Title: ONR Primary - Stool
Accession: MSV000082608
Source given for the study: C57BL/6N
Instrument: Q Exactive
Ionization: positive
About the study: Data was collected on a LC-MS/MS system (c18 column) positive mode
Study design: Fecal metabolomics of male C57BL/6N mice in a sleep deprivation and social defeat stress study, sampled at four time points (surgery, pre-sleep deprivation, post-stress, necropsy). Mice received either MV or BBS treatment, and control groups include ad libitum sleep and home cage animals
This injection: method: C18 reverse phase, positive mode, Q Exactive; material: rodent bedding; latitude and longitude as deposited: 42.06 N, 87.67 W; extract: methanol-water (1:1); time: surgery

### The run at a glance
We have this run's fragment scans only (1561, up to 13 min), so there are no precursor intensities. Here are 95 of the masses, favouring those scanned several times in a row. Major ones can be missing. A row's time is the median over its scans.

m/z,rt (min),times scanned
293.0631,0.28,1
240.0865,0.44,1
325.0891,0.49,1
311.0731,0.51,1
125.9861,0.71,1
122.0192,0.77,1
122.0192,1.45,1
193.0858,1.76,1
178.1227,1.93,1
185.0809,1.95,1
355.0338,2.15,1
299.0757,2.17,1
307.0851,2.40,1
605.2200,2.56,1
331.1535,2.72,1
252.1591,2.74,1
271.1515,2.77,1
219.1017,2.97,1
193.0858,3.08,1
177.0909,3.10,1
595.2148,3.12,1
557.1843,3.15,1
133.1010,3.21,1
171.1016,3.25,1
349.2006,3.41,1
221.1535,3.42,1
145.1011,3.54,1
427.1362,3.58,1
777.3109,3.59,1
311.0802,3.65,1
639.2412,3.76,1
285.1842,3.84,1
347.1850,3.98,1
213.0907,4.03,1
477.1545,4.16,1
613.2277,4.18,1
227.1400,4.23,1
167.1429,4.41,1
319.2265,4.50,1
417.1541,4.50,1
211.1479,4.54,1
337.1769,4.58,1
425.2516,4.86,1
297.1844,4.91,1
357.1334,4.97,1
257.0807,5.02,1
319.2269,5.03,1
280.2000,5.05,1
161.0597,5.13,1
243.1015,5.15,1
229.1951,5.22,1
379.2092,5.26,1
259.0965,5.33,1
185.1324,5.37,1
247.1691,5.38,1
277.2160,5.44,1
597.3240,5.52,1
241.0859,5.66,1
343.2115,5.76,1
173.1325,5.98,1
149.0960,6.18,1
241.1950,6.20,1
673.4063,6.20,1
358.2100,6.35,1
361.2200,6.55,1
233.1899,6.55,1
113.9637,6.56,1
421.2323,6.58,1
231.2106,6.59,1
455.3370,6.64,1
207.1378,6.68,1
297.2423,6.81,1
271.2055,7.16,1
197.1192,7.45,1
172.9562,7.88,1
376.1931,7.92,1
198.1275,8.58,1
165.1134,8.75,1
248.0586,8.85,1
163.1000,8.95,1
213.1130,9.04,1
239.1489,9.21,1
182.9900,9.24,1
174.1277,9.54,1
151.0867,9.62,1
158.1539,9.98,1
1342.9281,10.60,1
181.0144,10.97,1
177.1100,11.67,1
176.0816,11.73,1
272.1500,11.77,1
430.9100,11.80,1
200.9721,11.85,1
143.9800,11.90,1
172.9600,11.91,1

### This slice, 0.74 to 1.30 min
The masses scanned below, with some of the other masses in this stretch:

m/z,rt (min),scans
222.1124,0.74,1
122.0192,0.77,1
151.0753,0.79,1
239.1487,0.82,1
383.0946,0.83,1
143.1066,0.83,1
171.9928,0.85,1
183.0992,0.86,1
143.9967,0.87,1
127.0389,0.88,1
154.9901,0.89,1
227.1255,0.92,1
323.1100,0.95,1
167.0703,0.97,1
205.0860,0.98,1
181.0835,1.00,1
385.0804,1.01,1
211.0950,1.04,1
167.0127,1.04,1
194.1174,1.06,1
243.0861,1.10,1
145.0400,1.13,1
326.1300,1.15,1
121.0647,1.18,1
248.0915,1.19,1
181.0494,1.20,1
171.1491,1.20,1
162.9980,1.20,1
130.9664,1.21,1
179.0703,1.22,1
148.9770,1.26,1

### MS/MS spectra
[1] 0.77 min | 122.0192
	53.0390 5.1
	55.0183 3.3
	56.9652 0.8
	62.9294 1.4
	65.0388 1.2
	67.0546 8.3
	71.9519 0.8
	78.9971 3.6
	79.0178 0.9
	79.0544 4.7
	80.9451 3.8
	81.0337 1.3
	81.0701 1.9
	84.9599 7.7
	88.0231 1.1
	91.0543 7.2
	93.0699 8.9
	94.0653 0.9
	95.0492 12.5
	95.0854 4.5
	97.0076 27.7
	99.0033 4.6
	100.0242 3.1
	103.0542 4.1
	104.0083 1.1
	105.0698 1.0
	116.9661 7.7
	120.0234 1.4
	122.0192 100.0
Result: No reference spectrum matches. No formula scored well.

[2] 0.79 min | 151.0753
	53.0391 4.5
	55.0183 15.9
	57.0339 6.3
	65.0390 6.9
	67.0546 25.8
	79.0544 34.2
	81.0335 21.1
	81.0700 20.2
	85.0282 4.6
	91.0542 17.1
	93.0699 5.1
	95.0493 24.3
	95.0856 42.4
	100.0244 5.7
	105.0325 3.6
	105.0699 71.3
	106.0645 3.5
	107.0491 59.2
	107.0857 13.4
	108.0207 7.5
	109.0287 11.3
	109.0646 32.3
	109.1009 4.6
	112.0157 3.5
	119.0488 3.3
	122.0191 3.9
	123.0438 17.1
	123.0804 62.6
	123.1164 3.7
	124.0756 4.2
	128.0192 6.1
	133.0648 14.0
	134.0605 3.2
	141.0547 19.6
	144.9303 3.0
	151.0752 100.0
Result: Ion formula C9H11O2+; adduct and structure open.
Chance of each structure for C9H12O3 [M+H-H2O]+:
  4-(cyclopenten-1-yl)-4-oxobutanoic acid, O=C(O)CCC(=O)C1=CCCC1: 12%
  3-(4-oxocyclohex-2-en-1-yl)propanoic acid, O=C(O)CCC1C=CC(=O)CC1: 8%
  other: 80%
Assigned peaks:
  53.0391 C4H5+ (C5H6O2 lost)
  55.0183 C3H3O+ (C6H8O lost)
  57.0339 C3H5O+ (C6H6O lost)
  65.0390 C5H5+ (C4H6O2 lost)
  67.0546 C5H7+ (C4H4O2 lost)
  79.0544 C6H7+ (C3H4O2 lost)
  81.0335 C5H5O+ (C4H6O lost)
  81.0700 C6H9+ (C3H2O2 lost)
  85.0282 C4H5O2+ (C5H6 lost)
  91.0542 C7H7+ (C2H4O2 lost)
  93.0699 C7H9+ (C2H2O2 lost)
  95.0493 C6H7O+ (C3H4O lost)
  95.0856 C7H11+ (C2O2 lost)
  105.0699 C8H9+ (CH2O2 lost)
  107.0491 C7H7O+ (C2H4O lost)
  107.0857 C8H11+ (CO2 lost)
  108.0207 C6H4O2+•
  109.0287 C6H5O2+ (C3H6 lost)
  109.0646 C7H9O+ (C2H2O lost)
  119.0488 C8H7O+ (CH4O lost)
  123.0438 C7H7O2+ (C2H4 lost)
  123.0804 C8H11O+ (CO lost)
  133.0648 C9H9O+ (H2O lost)
  151.0752 precursor

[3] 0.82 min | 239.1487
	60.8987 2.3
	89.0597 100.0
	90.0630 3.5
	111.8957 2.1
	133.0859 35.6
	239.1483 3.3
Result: Likely pentaethylene glycol, OCCOCCOCCOCCOCCO (C10H22O6, [M+H]+). Likely class: Organooxygen compounds.
Chance of each structure for C10H22O6 [M+H]+:
  pentaethylene glycol, OCCOCCOCCOCCOCCO: 83%
  other: 17%
Assigned peaks:
  89.0597 C4H9O2+ (*CCOCCO)
  133.0859 C6H13O3+ (*CCOCCOCCO)
  239.1483 precursor

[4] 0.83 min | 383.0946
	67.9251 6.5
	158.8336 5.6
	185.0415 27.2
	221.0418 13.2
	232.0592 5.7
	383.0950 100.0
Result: Likely formula C15H20O10 ([M+Na]+, ion C15H20NaO10+).
Chance of each structure for C15H20O10 [M+Na]+:
  Benzoic acid + 1O, 2MeO, O-Hex, COc1cc(C(=O)OC2OC(CO)C(O)C(O)C2O)cc(OC)c1O: 24%
  Glucosyringic acid, COc1cc(C(=O)O)cc(OC)c1OC1OC(CO)C(O)C(O)C1O: 8%
  COc1cc(C(=O)O)cc(CO)c1OC1OC(CO)C(O)C(O)C1O: 8%
  COc1cc(C(=O)OC2OC(CO)C(O)C(O)C2O)cc(O)c1OC: 7%
  other: 53%
Assigned peaks:
  185.0415 C6H10NaO5+ (C9H10O5 lost)
  221.0418 C9H10NaO5+ (C6H10O5 lost)
  383.0950 precursor

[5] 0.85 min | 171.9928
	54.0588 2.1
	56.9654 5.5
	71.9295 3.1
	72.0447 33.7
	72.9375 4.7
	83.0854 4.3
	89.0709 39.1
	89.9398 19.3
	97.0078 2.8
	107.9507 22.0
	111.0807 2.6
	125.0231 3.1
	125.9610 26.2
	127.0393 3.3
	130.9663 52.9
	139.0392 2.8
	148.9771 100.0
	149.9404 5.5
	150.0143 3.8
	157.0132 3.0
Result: Likely inorganic or metal-containing ion.

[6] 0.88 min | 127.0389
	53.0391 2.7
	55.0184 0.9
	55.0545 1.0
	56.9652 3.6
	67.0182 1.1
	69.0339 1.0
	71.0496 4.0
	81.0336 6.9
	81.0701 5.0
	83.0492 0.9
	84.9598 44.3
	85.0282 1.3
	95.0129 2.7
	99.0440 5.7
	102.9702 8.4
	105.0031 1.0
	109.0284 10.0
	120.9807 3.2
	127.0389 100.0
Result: Ion formula C6H7O3+; adduct and structure open.

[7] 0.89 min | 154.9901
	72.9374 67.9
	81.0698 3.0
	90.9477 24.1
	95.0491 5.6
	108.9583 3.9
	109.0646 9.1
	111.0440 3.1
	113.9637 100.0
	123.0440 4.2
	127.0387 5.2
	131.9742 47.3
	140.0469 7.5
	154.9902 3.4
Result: Likely inorganic or metal-containing ion.

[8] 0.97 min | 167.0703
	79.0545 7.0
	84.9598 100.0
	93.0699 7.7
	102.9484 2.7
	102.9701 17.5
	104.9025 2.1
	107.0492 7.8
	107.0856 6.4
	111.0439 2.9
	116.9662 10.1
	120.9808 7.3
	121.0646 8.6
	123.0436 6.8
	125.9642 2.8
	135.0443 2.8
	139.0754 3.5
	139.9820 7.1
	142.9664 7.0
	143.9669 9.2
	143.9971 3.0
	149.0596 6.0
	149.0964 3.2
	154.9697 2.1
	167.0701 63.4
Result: Likely formula C9H10O3 ([M+H]+, ion C9H11O3+). Some main peaks are unassigned, so the spectrum may be mixed.

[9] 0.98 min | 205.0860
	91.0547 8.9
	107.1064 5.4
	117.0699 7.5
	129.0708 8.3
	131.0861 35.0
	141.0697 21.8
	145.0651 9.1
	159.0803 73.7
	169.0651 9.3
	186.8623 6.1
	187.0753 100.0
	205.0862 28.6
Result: Likely formula C12H12O3 ([M+H]+, ion C12H13O3+).
Chance of each structure for C12H12O3 [M+H]+:
  3-butylidene-7-hydroxyphthalide, CCCC=C1OC(=O)c2c(O)cccc21: 7%
  3-butylidene-4-hydroxy-2-benzofuran-1-one, CCCC=C1OC(=O)c2cccc(O)c21: 5%
  other: 88%
Assigned peaks:
  91.0547 C7H7+ (C5H6O3 lost)
  117.0699 C9H9+ (C3H4O3 lost)
  129.0708 C10H9+ (C2H4O3 lost)
  131.0861 C10H11+ (C2H2O3 lost)
  141.0697 C11H9+ (CH2O2 + H2O lost)
  145.0651 C10H9O+ (C2H4O2 lost)
  159.0803 C11H11O+ (CH2O2 lost)
  169.0651 C12H9O+ (2 H2O lost)
  187.0753 C12H11O2+ (H2O lost)
  205.0862 precursor

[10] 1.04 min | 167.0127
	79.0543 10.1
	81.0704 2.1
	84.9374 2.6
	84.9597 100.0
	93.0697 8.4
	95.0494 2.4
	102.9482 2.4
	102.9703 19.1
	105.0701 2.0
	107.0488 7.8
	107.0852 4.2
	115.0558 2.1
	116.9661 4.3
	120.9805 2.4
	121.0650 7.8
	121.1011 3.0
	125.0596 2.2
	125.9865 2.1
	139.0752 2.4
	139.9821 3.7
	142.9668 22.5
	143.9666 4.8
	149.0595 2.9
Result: Likely inorganic or metal-containing ion. This scan alone may not settle the call.

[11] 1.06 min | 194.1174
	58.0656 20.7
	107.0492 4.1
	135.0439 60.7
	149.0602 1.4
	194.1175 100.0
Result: Likely formula C11H16NO2 ([M]+, ion C11H16NO2+).
Chance of each structure for C11H16NO2 [M]+:
  (4-carboxyphenyl)methyl-trimethylazanium, C[N+](C)(C)Cc1ccc(C(=O)O)cc1: 50%
  (3-carboxyphenyl)methyl-trimethylazanium, C[N+](C)(C)Cc1cccc(C(=O)O)c1: 6%
  other: 44%
Assigned peaks:
  58.0656 C3H8N+ (C8H8O2 lost)
  107.0492 C7H7O+ (C4H9NO lost)
  135.0439 C8H7O2+ (C3H9N lost)
  194.1175 precursor

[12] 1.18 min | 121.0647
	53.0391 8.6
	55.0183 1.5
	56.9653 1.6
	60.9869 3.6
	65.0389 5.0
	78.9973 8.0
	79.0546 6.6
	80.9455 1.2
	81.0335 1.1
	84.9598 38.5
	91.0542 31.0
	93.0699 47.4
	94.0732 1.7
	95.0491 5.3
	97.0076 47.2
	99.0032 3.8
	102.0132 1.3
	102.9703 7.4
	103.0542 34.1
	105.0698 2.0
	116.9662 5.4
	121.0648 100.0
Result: Ion formula C8H9O+; adduct and structure open.
Assigned peaks:
  53.0391 C4H5+ (C4H4O lost)
  65.0389 C5H5+ (C3H4O lost)
  79.0546 C6H7+ (C2H2O lost)
  91.0542 C7H7+ (CH2O lost)
  93.0699 C7H9+ (CO lost)
  95.0491 C6H7O+ (C2H2 lost)
  103.0542 C8H7+ (H2O lost)
  121.0648 precursor

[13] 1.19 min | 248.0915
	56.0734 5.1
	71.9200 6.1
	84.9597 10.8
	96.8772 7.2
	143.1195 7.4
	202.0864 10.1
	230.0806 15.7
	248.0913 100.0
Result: Tentative composition C13H14NO4+.

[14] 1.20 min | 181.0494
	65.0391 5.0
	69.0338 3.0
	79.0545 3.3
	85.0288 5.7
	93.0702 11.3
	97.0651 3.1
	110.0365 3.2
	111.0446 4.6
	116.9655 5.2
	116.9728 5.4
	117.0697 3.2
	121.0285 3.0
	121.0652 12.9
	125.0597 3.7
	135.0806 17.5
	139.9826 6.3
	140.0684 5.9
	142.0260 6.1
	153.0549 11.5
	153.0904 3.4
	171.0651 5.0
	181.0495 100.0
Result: Likely formula C9H8O4 ([M+H]+, ion C9H9O4+).
Assigned peaks:
  65.0391 C5H5+ (C4H4O4 lost)
  69.0338 C4H5O+ (C5H4O3 lost)
  79.0545 C6H7+ (C3H2O4 lost)
  85.0288 C4H5O2+ (C5H4O2 lost)
  93.0702 C7H9+ (C2O4 lost)
  97.0651 C6H9O+ (C3O3 lost)
  110.0365 C6H6O2+•
  111.0446 C6H7O2+ (C3H2O2 lost)
  121.0285 C7H5O2+ (C2H4O2 lost)
  125.0597 C7H9O2+ (C2O2 lost)
  142.0260 C6H6O4+•
  153.0549 C8H9O3+ (CO lost)
  181.0495 precursor

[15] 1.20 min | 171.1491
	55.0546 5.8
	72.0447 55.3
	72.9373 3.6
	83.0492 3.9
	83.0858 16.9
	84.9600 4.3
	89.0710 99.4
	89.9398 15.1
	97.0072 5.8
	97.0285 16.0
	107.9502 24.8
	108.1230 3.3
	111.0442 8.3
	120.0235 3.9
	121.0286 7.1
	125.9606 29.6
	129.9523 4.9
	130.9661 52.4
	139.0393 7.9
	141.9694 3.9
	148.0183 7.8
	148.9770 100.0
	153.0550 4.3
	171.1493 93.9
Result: Tentative composition C9H19N2O+.

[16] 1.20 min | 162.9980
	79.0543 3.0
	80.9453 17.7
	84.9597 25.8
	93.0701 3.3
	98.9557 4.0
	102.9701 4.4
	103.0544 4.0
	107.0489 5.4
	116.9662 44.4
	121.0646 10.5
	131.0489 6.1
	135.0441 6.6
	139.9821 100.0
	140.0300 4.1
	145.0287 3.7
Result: Likely inorganic or metal-containing ion.

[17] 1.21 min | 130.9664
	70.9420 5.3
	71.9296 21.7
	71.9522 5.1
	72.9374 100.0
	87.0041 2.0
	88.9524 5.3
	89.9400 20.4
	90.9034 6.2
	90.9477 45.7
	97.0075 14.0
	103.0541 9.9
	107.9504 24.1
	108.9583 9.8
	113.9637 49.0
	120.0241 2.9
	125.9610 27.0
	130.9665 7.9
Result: Likely inorganic or metal-containing ion.

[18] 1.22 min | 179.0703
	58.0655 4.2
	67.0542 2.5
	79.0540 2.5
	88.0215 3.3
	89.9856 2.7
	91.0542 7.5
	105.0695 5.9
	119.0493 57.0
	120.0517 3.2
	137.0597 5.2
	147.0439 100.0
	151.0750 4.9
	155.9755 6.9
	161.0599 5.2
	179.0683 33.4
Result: Ion formula C10H11O3+; adduct and structure open.
Assigned peaks:
  91.0542 C7H7+ (C3H4O3 lost)
  105.0695 C8H9+ (C2H2O3 lost)
  119.0493 C8H7O+ (C2H4O2 lost)
  137.0597 C8H9O2+ (C2H2O lost)
  147.0439 C9H7O2+ (CH4O lost)
  151.0750 C9H11O2+ (CO lost)
  161.0599 C10H9O2+ (H2O lost)
  179.0683 precursor

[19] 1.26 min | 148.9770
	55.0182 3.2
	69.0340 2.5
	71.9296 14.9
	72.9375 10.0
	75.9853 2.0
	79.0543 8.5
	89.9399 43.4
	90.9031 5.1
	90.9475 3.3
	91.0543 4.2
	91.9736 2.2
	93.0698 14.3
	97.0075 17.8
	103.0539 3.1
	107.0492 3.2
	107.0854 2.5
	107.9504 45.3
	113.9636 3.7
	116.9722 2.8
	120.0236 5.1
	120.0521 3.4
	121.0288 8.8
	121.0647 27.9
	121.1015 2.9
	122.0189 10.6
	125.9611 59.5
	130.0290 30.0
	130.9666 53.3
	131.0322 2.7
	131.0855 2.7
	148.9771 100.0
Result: Likely inorganic or metal-containing ion.

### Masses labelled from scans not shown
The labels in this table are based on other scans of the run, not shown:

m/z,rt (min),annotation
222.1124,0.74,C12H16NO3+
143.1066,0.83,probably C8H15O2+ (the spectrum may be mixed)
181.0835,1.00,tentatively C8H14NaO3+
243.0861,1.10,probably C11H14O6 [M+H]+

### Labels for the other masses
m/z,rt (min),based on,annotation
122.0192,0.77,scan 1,unassigned
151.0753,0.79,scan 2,C9H11O2+
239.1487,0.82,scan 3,"likely pentaethylene glycol, C10H22O6 [M+H]+, usually a lab contaminant"
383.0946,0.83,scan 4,probably C15H20O10 [M+Na]+
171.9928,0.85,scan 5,probably an inorganic or metal-containing ion
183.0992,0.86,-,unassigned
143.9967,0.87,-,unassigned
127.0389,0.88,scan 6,probably C6H7O3+
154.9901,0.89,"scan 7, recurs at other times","probably an inorganic or metal-containing ion (perhaps background, or a peak's tail)"
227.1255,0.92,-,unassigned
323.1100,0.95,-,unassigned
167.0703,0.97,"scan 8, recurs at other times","probably C9H10O3 [M+H]+ (the spectrum may be mixed) (perhaps background, or a peak's tail)"
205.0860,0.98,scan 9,probably C12H12O3 [M+H]+
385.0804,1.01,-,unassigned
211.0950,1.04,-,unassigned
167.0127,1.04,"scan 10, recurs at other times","probably an inorganic or metal-containing ion (perhaps background, or a peak's tail)"
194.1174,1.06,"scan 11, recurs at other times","probably C11H16NO2 [M]+ (perhaps background, or a peak's tail)"
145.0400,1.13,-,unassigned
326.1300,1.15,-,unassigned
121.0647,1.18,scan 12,C8H9O+
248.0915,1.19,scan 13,tentatively C13H14NO4+
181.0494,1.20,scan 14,probably C9H8O4 [M+H]+
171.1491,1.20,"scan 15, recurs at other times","tentatively C9H19N2O+ (perhaps background, or a peak's tail)"
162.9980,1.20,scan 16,probably an inorganic or metal-containing ion
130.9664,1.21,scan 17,probably an inorganic or metal-containing ion
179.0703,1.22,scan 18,C10H11O3+
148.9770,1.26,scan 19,probably an inorganic or metal-containing ion